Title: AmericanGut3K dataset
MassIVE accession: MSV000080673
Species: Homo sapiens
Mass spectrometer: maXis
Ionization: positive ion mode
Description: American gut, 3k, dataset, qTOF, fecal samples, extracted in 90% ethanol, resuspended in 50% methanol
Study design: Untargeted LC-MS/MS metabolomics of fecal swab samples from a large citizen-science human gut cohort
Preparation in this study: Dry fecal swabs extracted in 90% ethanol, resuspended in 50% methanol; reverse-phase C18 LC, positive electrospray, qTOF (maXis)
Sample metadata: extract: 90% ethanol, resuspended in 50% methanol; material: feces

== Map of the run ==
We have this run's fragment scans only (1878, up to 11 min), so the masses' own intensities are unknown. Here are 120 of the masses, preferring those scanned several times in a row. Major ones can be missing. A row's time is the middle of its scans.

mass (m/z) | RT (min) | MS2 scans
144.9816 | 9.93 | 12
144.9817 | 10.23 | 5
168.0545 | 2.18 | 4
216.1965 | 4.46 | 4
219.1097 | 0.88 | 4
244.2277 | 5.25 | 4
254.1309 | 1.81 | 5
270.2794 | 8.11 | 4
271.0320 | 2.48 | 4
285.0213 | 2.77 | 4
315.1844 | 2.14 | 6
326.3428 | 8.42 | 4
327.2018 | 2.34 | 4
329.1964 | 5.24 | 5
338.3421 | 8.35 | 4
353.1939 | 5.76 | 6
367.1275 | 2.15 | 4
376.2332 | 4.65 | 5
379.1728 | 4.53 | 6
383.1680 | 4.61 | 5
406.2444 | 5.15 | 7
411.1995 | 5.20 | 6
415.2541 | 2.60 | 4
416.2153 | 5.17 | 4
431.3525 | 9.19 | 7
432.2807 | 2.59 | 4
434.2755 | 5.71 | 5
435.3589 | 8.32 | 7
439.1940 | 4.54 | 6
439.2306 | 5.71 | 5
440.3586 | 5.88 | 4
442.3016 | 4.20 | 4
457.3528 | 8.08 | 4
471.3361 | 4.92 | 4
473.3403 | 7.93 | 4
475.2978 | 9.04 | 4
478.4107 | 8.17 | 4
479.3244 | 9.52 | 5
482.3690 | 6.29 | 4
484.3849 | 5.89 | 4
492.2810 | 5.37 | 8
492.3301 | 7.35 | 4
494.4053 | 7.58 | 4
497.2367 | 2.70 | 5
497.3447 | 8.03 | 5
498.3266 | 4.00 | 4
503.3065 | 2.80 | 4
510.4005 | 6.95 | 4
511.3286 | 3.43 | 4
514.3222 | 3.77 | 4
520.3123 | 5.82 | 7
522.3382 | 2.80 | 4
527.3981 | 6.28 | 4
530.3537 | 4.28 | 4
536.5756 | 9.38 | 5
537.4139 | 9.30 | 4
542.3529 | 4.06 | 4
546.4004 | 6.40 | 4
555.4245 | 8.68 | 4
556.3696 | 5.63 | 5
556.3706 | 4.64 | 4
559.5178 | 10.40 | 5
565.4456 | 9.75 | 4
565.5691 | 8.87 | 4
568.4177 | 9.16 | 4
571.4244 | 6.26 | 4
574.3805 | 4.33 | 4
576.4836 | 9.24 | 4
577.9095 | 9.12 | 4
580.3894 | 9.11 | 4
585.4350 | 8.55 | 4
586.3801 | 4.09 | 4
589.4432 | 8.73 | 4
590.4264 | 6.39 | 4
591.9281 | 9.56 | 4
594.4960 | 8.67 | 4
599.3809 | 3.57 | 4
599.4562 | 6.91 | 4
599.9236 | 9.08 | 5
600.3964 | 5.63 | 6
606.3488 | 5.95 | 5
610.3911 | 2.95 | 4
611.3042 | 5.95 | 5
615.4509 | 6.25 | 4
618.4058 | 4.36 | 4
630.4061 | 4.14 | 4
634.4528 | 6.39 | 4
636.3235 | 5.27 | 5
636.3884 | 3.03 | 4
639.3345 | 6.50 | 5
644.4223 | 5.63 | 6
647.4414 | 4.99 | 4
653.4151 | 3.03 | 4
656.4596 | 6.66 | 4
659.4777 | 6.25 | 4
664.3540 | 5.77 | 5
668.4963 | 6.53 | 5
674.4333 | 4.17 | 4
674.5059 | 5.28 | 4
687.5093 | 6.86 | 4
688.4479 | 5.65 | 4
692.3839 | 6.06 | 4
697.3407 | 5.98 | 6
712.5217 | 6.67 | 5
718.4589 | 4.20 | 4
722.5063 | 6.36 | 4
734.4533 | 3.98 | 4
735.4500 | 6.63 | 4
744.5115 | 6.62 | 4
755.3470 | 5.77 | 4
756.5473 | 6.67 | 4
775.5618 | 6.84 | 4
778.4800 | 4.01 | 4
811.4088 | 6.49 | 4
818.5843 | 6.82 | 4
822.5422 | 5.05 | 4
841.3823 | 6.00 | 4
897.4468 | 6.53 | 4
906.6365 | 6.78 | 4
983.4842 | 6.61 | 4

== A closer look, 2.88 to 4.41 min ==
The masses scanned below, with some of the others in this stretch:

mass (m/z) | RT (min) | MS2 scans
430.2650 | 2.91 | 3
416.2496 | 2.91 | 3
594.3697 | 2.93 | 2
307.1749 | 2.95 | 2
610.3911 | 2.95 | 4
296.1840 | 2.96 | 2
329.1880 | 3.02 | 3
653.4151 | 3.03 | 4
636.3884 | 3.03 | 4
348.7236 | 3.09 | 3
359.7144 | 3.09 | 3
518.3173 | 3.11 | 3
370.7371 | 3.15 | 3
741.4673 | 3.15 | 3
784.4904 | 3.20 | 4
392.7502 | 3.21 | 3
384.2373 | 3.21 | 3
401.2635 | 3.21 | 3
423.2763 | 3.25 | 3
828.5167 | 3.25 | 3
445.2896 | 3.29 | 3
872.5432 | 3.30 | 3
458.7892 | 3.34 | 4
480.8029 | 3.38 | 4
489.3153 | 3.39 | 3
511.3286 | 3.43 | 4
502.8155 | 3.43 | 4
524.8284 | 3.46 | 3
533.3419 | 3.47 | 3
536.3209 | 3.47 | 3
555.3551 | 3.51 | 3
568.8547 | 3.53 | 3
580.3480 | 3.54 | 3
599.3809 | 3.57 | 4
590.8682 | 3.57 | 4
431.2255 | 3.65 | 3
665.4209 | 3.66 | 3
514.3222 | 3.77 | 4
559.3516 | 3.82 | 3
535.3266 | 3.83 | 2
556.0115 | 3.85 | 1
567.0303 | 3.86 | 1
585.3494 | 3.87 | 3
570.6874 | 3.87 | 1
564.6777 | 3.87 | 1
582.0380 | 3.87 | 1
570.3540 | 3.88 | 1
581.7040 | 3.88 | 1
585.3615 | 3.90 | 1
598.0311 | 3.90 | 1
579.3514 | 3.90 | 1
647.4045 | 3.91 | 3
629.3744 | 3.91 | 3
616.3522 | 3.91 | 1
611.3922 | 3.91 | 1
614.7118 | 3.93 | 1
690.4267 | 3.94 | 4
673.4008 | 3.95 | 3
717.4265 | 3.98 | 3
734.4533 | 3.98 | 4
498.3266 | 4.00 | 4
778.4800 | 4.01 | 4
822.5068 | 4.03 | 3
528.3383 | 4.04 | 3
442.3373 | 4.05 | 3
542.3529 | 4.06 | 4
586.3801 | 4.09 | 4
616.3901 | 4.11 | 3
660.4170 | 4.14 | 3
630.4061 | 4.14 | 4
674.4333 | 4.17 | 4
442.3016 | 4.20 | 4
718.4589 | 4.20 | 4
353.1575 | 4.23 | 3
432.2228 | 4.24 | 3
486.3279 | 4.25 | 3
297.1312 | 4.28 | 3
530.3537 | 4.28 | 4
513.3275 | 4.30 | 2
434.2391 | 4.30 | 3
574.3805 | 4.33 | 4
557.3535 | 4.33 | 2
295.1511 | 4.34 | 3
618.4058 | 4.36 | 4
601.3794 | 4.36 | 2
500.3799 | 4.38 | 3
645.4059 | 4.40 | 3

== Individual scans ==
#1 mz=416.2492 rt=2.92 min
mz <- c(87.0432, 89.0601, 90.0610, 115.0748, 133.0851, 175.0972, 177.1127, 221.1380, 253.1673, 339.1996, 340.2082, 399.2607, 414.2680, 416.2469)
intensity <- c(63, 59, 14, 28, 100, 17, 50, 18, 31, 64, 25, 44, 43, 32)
Ion formula probably C17H38NO10+. This ion alone may not settle the call. Confidence 0.67.
Peak formulas, by exact mass:
416.2469: precursor
339.1996: C15H31O8+ loss of C2H7NO2
253.1673: C14H23NO3+•
221.1380: C10H21O5+ loss of C7H17NO5
175.0972: C8H15O4+
115.0748: C6H11O2+
89.0601: C4H9O2+
87.0432: C4H7O2+

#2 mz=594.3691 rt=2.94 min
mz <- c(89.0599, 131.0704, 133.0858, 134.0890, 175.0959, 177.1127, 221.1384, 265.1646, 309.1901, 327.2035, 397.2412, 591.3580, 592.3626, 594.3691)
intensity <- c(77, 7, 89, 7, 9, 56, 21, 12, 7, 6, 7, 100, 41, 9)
C25H56NO14+; most likely C25H52O14 as [M+NH4]+. No structure assigned. Confidence 0.89. Class: Organooxygen compounds.
Peak formulas, by exact mass:
309.1901: C14H29O7+
265.1646: C12H25O6+
221.1384: C10H21O5+
175.0959: C8H15O4+
131.0704: C6H11O3+
89.0599: C4H9O2+
Candidates for C25H52O14 [M+NH4]+, with the chance of each:
OCCOCCOCCOCCOCCOCCOCCOCCOCCOCCOCCOCCOCO (in silico), p=0.08
OCCOCCOCCOCCOCCOCCOCCOCCOCCOCCOCCOCC(O)CO (in silico), p=0.05
not listed, p=0.87

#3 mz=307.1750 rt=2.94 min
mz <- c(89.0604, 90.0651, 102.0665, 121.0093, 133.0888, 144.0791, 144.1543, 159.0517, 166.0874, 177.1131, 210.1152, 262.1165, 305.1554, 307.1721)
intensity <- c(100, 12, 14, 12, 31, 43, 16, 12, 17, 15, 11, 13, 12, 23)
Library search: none. No formula scored well. Losses from the precursor: C2H7N to 262.1165. Low-mass fragments fit 89.0604 C4H9O2+. Often a marker: 89.0604 (polyethylene glycol unit); isomers are possible.

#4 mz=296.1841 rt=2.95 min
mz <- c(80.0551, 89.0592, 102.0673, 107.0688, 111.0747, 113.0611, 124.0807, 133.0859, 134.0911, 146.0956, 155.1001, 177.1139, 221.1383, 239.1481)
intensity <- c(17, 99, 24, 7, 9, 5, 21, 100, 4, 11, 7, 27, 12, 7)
C16H26NO4+; most likely C16H25NO4 as [M+H]+. No structure assigned. A better scan would help confirm this. Confidence 0.73.
Peak formulas, by exact mass:
146.0956: C10H12N+ loss of C6H14O4

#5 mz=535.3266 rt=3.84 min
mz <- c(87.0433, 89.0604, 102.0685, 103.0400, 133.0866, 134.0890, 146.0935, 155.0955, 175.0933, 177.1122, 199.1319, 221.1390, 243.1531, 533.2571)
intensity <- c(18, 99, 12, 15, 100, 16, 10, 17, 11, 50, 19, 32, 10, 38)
Ion formula probably C30H47O8+. A better scan would help confirm this. Confidence 0.78.
Peak formulas, by exact mass:
199.1319: C11H19O3+
87.0433: C4H7O2+

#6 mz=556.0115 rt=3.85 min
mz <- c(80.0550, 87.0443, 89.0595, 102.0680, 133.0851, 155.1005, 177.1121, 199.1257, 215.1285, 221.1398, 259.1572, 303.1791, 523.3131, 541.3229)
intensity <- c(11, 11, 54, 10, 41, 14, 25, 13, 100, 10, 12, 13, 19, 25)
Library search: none. No formula scored well. Low-mass fragments fit 89.0595 C4H9O2+, 87.0443 C4H7O2+. Often a marker: 89.0595 (polyethylene glycol unit); isomers are possible.

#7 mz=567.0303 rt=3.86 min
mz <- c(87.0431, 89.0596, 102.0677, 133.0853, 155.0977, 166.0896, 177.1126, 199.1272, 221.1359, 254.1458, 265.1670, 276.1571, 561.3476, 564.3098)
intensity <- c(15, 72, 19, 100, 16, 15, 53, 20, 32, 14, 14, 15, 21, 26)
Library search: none. No formula scored well. Low-mass fragments fit 89.0596 C4H9O2+, 87.0431 C4H7O2+. Often a marker: 89.0596 (polyethylene glycol unit); isomers are possible.

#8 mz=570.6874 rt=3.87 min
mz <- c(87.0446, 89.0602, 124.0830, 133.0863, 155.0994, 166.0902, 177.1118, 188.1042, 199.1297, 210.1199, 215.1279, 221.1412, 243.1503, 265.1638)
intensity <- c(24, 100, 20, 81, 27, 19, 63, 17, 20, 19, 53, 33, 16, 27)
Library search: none. No formula scored well. Low-mass fragments fit 89.0602 C4H9O2+, 87.0446 C4H7O2+. Often a marker: 89.0602 (polyethylene glycol unit); isomers are possible.

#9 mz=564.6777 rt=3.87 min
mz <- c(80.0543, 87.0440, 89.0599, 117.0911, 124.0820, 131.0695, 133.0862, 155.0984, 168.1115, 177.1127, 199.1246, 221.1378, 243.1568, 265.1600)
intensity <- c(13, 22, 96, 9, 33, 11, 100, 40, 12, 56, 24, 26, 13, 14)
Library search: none. No formula scored well. Low-mass fragments fit 117.0911 C6H13O2+, 89.0599 C4H9O2+, 87.0440 C4H7O2+. Often a marker: 89.0599 (polyethylene glycol unit); isomers are possible.

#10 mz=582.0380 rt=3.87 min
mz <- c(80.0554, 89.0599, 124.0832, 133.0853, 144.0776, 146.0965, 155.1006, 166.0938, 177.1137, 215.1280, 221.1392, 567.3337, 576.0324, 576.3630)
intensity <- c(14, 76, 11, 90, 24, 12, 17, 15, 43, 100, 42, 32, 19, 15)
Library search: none. No formula scored well. Low-mass fragments fit 146.0965 C10H12N+, 89.0599 C4H9O2+. Often a marker: 89.0599 (polyethylene glycol unit); isomers are possible.

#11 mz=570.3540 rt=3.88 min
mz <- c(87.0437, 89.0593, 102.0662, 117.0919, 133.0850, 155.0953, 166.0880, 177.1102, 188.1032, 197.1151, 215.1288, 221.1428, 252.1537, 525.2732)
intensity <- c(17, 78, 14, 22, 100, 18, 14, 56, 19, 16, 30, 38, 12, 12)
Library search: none. No formula scored well. Low-mass fragments fit 89.0593 C4H9O2+, 87.0437 C4H7O2+. Often a marker: 89.0593 (polyethylene glycol unit); isomers are possible.

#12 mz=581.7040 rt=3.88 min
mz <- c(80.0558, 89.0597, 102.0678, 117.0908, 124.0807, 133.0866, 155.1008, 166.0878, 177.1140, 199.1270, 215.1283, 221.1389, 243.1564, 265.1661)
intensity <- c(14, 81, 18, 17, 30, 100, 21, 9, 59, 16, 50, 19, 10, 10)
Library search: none. No formula scored well. Low-mass fragments fit 89.0597 C4H9O2+. Often a marker: 89.0597 (polyethylene glycol unit); isomers are possible.

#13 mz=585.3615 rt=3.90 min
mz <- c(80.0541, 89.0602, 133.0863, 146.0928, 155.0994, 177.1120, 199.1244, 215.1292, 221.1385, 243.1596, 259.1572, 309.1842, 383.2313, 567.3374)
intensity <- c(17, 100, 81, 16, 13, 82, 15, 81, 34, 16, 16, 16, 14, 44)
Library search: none. No formula scored well. Low-mass fragments fit 89.0602 C4H9O2+. Often a marker: 89.0602 (polyethylene glycol unit); isomers are possible.

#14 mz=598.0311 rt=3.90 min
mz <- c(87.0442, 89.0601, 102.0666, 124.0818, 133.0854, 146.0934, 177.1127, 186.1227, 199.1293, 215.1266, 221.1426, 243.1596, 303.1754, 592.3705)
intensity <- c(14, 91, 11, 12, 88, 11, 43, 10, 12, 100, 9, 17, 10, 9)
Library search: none. No formula scored well. Low-mass fragments fit 89.0601 C4H9O2+, 87.0442 C4H7O2+. Often a marker: 89.0601 (polyethylene glycol unit); isomers are possible.

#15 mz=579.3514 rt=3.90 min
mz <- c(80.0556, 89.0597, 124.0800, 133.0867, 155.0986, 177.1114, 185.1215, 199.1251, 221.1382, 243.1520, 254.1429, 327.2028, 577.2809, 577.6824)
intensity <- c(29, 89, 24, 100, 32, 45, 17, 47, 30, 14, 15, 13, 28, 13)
Ion formula probably C32H51O9+. A better scan would help confirm this.

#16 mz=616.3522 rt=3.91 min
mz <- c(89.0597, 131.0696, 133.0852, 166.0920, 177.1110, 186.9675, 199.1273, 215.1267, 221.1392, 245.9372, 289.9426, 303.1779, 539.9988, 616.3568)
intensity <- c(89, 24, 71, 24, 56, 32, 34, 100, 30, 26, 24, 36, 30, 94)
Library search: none. No formula scored well. Low-mass fragments fit 89.0597 C4H9O2+. Often a marker: 89.0597 (polyethylene glycol unit); isomers are possible.

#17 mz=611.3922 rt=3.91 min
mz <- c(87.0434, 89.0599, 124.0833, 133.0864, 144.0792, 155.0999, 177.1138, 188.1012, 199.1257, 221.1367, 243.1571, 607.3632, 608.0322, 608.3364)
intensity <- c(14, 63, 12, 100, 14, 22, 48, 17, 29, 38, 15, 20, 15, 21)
Ion formula probably C30H60O10P+. Confidence 0.59.
Peak formulas, by exact mass:
243.1571: C13H23O4+
221.1367: C10H21O5+
89.0599: C4H9O2+
87.0434: C4H7O2+

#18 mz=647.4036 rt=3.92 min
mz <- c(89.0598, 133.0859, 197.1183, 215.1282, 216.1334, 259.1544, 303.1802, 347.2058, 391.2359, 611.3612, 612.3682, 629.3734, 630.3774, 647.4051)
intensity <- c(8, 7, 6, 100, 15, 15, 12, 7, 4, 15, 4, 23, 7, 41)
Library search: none. No formula scored well. Low-mass fragments fit 89.0598 C4H9O2+.

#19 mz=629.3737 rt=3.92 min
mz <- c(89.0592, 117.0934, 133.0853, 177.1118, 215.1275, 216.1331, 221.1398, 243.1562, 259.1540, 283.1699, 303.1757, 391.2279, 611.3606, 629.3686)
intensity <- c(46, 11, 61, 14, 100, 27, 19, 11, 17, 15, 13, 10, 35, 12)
C29H57O14+; most likely C29H56O14 as [M+H]+. No structure assigned. Confidence 0.73.
Peak formulas, by exact mass:
629.3686: precursor
611.3606: C29H55O13+ loss of H2O
303.1757: C22H23O+
283.1699: C19H23O2+
259.1540: C13H23O5+
215.1275: C11H19O4+
89.0592: C4H9O2+
Candidates for C29H56O14 [M+H]+, with the chance of each:
O=C(O)CCCCCCCC(=O)OCCOCCOCCOCCOCCOCCOCCOCCOCCOCCO (in silico), p=0.09
C#CCOCCOCCOCCOCCOCCOCCOCCOCCOCCOCCOCCOCCOCCO, p=0.04
not listed, p=0.87

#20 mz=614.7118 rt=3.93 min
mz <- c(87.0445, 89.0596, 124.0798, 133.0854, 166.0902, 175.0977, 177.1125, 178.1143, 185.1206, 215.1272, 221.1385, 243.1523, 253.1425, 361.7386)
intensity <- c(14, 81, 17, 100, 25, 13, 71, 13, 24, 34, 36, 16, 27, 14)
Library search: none. No formula scored well. Low-mass fragments fit 89.0596 C4H9O2+, 87.0445 C4H7O2+. Often a marker: 89.0596 (polyethylene glycol unit); isomers are possible.

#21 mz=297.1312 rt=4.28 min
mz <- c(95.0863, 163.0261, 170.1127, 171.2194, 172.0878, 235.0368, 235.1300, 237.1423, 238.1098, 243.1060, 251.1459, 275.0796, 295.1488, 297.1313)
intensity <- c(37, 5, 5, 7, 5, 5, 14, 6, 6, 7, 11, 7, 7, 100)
Ion formula probably C13H22NaO6+. A better scan would help confirm this.

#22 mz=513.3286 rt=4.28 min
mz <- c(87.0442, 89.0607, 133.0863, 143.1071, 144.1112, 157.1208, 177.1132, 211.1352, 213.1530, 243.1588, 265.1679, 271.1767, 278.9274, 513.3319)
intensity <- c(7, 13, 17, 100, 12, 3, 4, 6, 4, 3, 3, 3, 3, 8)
Ion formula probably C24H49O11+. A better scan would help confirm this. Confidence 0.85.
Peak formulas, by exact mass:
513.3319: precursor
143.1071: C8H15O2+
87.0442: C4H7O2+

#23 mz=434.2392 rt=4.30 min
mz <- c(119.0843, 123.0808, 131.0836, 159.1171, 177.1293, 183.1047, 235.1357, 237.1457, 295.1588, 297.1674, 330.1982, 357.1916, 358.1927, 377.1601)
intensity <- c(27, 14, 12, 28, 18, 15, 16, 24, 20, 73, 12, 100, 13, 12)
C20H36NO9+; most likely C20H32O9 as [M+NH4]+. No structure assigned. A better scan would help confirm this. Confidence 0.86.
Peak formulas, by exact mass:
357.1916: C18H29O7+ loss of C2H7NO2
297.1674: C16H25O5+ loss of C4H11NO4
235.1357: C17H17N+•
183.1047: C13H13N+•
159.1171: C12H15+
123.0808: C8H11O+
119.0843: C9H11+

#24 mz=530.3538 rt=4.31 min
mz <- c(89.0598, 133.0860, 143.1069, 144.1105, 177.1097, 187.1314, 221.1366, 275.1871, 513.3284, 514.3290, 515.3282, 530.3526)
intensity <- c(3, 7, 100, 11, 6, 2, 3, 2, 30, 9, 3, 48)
Likely CCCCCC(=O)OCCOCCOCCOCCOCCOCCOCCOCCOCCO (C24H48O11, [M+NH4]+). Confidence 0.72. Class: Fatty Acyls.
Peak formulas, by exact mass:
530.3526: precursor
513.3284: C24H49O11+ loss of NH3
143.1069: C8H15O2+ from *CCOC(=O)CCCCC
Candidates for C24H48O11 [M+NH4]+, with the chance of each:
CCCCCC(=O)OCCOCCOCCOCCOCCOCCOCCOCCOCCO, p=0.72
not listed, p=0.28

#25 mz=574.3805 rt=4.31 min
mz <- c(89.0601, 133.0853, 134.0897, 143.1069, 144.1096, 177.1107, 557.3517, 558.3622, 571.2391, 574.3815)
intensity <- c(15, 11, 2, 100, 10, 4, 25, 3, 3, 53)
[M+NH4]+ of C26H52O12; best candidate, uncertain: CCCCCC(=O)OCCOCCOCCOCCOCCOCCOCCOCCOCCOCCO. Confidence 0.69. Class: Fatty Acyls.
Peak formulas, by exact mass:
574.3815: precursor
557.3517: C26H53O12+ loss of NH3
143.1069: C8H15O2+
89.0601: C4H9O2+
Candidates for C26H52O12 [M+NH4]+, with the chance of each:
CCCCCC(=O)OCCOCCOCCOCCOCCOCCOCCOCCOCCOCCO, p=0.69
CCC(C)(C)C(=O)OCCOCCOCCOCCOCCOCCOCCOCCOCCOCCO, p=0.04
not listed, p=0.27

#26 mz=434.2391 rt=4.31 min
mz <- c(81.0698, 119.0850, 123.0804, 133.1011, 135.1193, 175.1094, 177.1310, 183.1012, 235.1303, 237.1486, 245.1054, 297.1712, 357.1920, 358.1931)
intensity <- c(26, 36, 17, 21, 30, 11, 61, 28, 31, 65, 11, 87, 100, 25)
The ion is C20H36NO9+. A better scan would help confirm this. Confidence 0.91.
Peak formulas, by exact mass:
357.1920: C18H29O7+ loss of C2H7NO2
297.1712: C19H23NO2+•
237.1486: C14H21O3+ loss of C6H15NO6
183.1012: C10H15O3+
123.0804: C8H11O+
119.0850: C9H11+
81.0698: C6H9+

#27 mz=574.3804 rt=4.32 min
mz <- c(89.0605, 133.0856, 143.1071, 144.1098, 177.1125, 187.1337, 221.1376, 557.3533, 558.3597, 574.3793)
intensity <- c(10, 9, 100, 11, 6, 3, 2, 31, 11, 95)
Likely CCCCCC(=O)OCCOCCOCCOCCOCCOCCOCCOCCOCCOCCO (C26H52O12, [M+NH4]+). Confidence 0.70. Class: Fatty Acyls.
Peak formulas, by exact mass:
574.3793: precursor
557.3533: C26H53O12+ loss of NH3
143.1071: C8H15O2+ from *CCOC(=O)CCCCC
89.0605: C4H9O2+ from *CCOCCO
Candidates for C26H52O12 [M+NH4]+, with the chance of each:
CCCCCC(=O)OCCOCCOCCOCCOCCOCCOCCOCCOCCOCCO, p=0.70
CCC(C)(C)C(=O)OCCOCCOCCOCCOCCOCCOCCOCCOCCOCCO, p=0.04
not listed, p=0.26

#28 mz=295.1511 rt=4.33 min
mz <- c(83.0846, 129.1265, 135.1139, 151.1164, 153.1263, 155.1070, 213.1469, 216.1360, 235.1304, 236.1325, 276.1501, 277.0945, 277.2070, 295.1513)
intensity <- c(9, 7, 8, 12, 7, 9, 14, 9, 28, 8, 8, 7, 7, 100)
Ion formula probably C14H24NaO5+. A better scan would help confirm this. Confidence 0.82.
Peak formulas, by exact mass:
295.1513: precursor
235.1304: C12H20NaO3+ loss of C2H4O2
155.1070: C9H15O2+ loss of C5H9NaO3
153.1263: C10H17O+ loss of C4H7NaO4
129.1265: C8H17O+ loss of C6H7NaO4
83.0846: C6H11+

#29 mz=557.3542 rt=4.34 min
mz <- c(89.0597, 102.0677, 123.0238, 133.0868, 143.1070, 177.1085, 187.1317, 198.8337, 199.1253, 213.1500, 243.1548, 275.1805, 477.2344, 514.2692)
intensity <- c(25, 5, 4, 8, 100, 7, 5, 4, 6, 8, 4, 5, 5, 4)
Appears at about the same time as scan 27, and together they fit one molecule, C26H52O12, as [M+NH4]+ there and [M+H]+ here. That would make the ion C26H53O12+.
Peak formulas, by exact mass:
275.1805: C21H23+
187.1317: C10H19O3+
143.1070: C8H15O2+
89.0597: C4H9O2+

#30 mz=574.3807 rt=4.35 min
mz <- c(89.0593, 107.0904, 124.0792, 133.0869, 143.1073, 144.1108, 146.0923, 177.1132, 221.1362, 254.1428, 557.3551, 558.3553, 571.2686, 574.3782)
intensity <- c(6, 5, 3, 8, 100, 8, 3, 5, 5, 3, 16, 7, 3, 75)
Ion formula probably C26H56NO12+. A better scan would help confirm this. Confidence 0.90.
Peak formulas, by exact mass:
574.3782: precursor
557.3551: C26H53O12+ loss of NH3
143.1073: C8H15O2+
89.0593: C4H9O2+

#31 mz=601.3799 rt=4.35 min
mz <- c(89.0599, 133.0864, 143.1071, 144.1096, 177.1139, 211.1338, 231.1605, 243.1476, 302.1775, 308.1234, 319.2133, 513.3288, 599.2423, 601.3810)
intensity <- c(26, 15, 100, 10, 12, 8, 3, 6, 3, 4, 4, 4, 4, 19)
Ion formula probably C28H57O13+. Confidence 0.66.
Peak formulas, by exact mass:
601.3810: precursor
211.1338: C12H19O3+
143.1071: C8H15O2+
89.0599: C4H9O2+
Candidates for C28H56O13 [M+H]+, with the chance of each:
CCCCCC(=O)OCCOCCOCCOCCOCCOCCOCCOCCOCCOCCOCCO, p=0.48
not listed, p=0.52

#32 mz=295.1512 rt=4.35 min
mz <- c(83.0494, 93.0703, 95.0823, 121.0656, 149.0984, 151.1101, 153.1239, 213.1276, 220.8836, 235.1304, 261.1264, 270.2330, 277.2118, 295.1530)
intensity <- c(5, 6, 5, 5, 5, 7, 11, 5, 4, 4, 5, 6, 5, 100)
Ion formula probably C14H24NaO5+. Confidence 0.76.
Peak formulas, by exact mass:
295.1530: precursor
235.1304: C12H20NaO3+ loss of C2H4O2
153.1239: C8H18NaO+ loss of C6H6O4
151.1101: C8H16NaO+ loss of C6H8O4
93.0703: C7H9+
83.0494: C5H7O+
Candidates for C14H24O5 [M+Na]+, with the chance of each:
CC(=O)OC1CC(C(C)(C)O)C(OC(C)=O)CC1C, p=0.07
CCC1(CCOC(C)=O)OC(C)C(OC(C)=O)C1C, p=0.04
not listed, p=0.89

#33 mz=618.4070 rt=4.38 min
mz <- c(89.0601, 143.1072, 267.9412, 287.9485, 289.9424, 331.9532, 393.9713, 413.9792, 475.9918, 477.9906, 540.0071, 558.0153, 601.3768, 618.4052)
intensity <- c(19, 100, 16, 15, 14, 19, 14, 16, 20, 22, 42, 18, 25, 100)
C28H60NO13+; most likely C28H56O13 as [M+NH4]+. No structure assigned.

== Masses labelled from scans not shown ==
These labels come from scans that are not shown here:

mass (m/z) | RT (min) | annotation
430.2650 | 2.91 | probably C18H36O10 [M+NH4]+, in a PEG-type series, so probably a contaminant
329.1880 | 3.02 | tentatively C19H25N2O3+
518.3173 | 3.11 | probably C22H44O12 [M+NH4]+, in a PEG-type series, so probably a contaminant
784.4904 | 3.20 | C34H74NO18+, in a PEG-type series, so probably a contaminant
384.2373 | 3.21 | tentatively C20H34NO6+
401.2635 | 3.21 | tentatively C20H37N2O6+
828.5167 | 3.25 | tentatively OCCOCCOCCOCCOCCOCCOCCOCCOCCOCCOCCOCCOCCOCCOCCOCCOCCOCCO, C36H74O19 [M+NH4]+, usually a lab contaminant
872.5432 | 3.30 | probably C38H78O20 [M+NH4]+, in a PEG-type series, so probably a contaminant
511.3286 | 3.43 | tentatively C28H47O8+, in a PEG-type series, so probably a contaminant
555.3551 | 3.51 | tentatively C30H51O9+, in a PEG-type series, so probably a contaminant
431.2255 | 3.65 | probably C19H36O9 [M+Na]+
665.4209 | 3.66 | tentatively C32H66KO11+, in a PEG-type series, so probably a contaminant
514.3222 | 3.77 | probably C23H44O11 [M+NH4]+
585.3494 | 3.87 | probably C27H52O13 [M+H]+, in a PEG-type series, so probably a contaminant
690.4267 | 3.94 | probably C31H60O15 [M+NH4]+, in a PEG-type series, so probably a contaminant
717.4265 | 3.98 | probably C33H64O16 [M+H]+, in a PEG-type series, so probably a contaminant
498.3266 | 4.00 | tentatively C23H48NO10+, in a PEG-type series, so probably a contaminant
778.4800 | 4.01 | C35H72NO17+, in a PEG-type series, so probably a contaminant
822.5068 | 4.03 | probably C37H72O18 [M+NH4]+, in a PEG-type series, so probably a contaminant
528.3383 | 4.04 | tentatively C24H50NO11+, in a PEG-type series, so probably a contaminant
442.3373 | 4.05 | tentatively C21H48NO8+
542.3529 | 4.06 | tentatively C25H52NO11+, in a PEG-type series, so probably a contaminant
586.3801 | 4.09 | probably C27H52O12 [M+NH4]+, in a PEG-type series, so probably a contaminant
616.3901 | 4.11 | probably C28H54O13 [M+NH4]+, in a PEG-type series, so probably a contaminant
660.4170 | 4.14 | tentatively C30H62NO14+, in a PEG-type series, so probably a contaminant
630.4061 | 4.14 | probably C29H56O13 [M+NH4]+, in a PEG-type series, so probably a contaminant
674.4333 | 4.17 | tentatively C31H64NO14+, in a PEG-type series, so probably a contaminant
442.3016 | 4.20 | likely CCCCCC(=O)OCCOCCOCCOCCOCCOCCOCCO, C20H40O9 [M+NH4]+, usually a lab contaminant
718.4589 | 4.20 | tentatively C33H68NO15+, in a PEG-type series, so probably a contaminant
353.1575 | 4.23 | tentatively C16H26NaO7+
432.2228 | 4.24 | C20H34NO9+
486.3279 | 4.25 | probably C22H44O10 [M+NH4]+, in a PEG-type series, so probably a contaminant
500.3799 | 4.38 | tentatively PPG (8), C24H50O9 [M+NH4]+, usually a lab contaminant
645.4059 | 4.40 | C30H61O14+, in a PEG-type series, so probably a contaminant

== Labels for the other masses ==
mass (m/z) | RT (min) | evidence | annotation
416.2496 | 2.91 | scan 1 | tentatively C17H38NO10+
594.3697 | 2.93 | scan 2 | probably C25H52O14 [M+NH4]+
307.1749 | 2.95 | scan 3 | unknown
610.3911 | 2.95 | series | likely an ethoxylated polymer, one of a series with steps of C2H4O
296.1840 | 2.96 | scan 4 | probably C16H25NO4 [M+H]+
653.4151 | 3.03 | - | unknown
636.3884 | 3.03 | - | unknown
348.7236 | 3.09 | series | likely an ethoxylated polymer, one of a series with steps of C2H4O
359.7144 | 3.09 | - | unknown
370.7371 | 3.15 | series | likely an ethoxylated polymer, one of a series with steps of C2H4O
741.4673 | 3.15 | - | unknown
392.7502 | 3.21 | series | likely an ethoxylated polymer, one of a series with steps of C2H4O
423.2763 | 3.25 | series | likely an ethoxylated polymer, one of a series with steps of C2H4O
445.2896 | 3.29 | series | likely an ethoxylated polymer, one of a series with steps of C2H4O
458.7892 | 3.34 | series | likely an ethoxylated polymer, one of a series with steps of C2H4O
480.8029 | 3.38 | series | likely an ethoxylated polymer, one of a series with steps of C2H4O
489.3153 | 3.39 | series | likely an ethoxylated polymer, one of a series with steps of C2H4O
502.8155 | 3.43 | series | likely an ethoxylated polymer, one of a series with steps of C2H4O
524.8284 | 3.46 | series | likely an ethoxylated polymer, one of a series with steps of C2H4O
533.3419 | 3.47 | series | likely an ethoxylated polymer, one of a series with steps of C2H4O
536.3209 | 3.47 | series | likely an ethoxylated polymer, one of a series with steps of C2H4O
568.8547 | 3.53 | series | likely an ethoxylated polymer, one of a series with steps of C2H4O
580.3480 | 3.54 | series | likely an ethoxylated polymer, one of a series with steps of C2H4O
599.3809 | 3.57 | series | likely an ethoxylated polymer, one of a series with steps of C2H4O
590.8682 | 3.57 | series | likely an ethoxylated polymer, one of a series with steps of C2H4O
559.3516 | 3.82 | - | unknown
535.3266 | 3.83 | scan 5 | tentatively C30H47O8+
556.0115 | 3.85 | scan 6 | unknown
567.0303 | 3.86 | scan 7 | unknown
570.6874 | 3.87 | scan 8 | unknown
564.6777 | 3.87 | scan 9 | unknown
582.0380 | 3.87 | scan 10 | unknown
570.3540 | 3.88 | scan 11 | unknown
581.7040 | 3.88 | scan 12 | unknown
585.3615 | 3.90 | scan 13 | unknown
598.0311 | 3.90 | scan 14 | unknown
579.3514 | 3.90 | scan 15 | tentatively C32H51O9+
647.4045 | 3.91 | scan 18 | unknown
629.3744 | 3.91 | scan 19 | probably C29H56O14 [M+H]+, in a PEG-type series, so probably a contaminant
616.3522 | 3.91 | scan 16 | unknown
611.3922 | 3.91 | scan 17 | tentatively C30H60O10P+
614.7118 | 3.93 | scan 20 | unknown
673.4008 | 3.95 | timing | probably [M+H]+ of the molecule that gives 690.4267 (C31H60O15), in a PEG-type series, so probably a contaminant
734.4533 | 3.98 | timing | probably [M+NH4]+ of the molecule that gives 717.4265 (C33H64O16), in a PEG-type series, so probably a contaminant
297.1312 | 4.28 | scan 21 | tentatively C13H22NaO6+
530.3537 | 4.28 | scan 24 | likely CCCCCC(=O)OCCOCCOCCOCCOCCOCCOCCOCCOCCO, C24H48O11 [M+NH4]+, usually a lab contaminant
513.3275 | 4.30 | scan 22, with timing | probably [M+H]+ of the molecule that gives 530.3537 (likely CCCCCC(=O)OCCOCCOCCOCCOCCOCCOCCOCCOCCO), usually a lab contaminant
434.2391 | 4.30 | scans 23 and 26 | probably C20H32O9 [M+NH4]+
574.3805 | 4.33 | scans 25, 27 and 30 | likely CCCCCC(=O)OCCOCCOCCOCCOCCOCCOCCOCCOCCOCCO, C26H52O12 [M+NH4]+, usually a lab contaminant
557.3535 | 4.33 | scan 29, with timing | probably [M+H]+ of the molecule that gives 574.3805 (likely CCCCCC(=O)OCCOCCOCCOCCOCCOCCOCCOCCOCCOCCO), usually a lab contaminant
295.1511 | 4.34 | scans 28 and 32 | tentatively C14H24NaO5+
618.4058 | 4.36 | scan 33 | probably C28H56O13 [M+NH4]+, in a PEG-type series, so probably a contaminant
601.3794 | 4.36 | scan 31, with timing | probably [M+H]+ of the molecule that gives 618.4058 (C28H56O13), in a PEG-type series, so probably a contaminant

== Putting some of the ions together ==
- At 3.94 min, 2 masses probably come from one molecule, C31H60O15, in a PEG-type series, so probably a contaminant: 690.4267 [M+NH4]+ and 673.4008 [M+H]+.
- At 3.98 min, 2 masses probably come from one molecule, C33H64O16, in a PEG-type series, so probably a contaminant: 717.4265 [M+H]+ and 734.4533 [M+NH4]+.
- At 4.28 min, 2 masses probably come from one molecule, likely CCCCCC(=O)OCCOCCOCCOCCOCCOCCOCCOCCOCCO (C24H48O11), usually a lab contaminant: 530.3537 [M+NH4]+ and 513.3275 [M+H]+.
- At 4.33 min, 2 masses probably come from one molecule, likely CCCCCC(=O)OCCOCCOCCOCCOCCOCCOCCOCCOCCOCCO (C26H52O12), usually a lab contaminant: 574.3805 [M+NH4]+ and 557.3535 [M+H]+.
- At 4.36 min, 2 masses probably come from one molecule, C28H56O13, in a PEG-type series, so probably a contaminant: 618.4058 [M+NH4]+ and 601.3794 [M+H]+.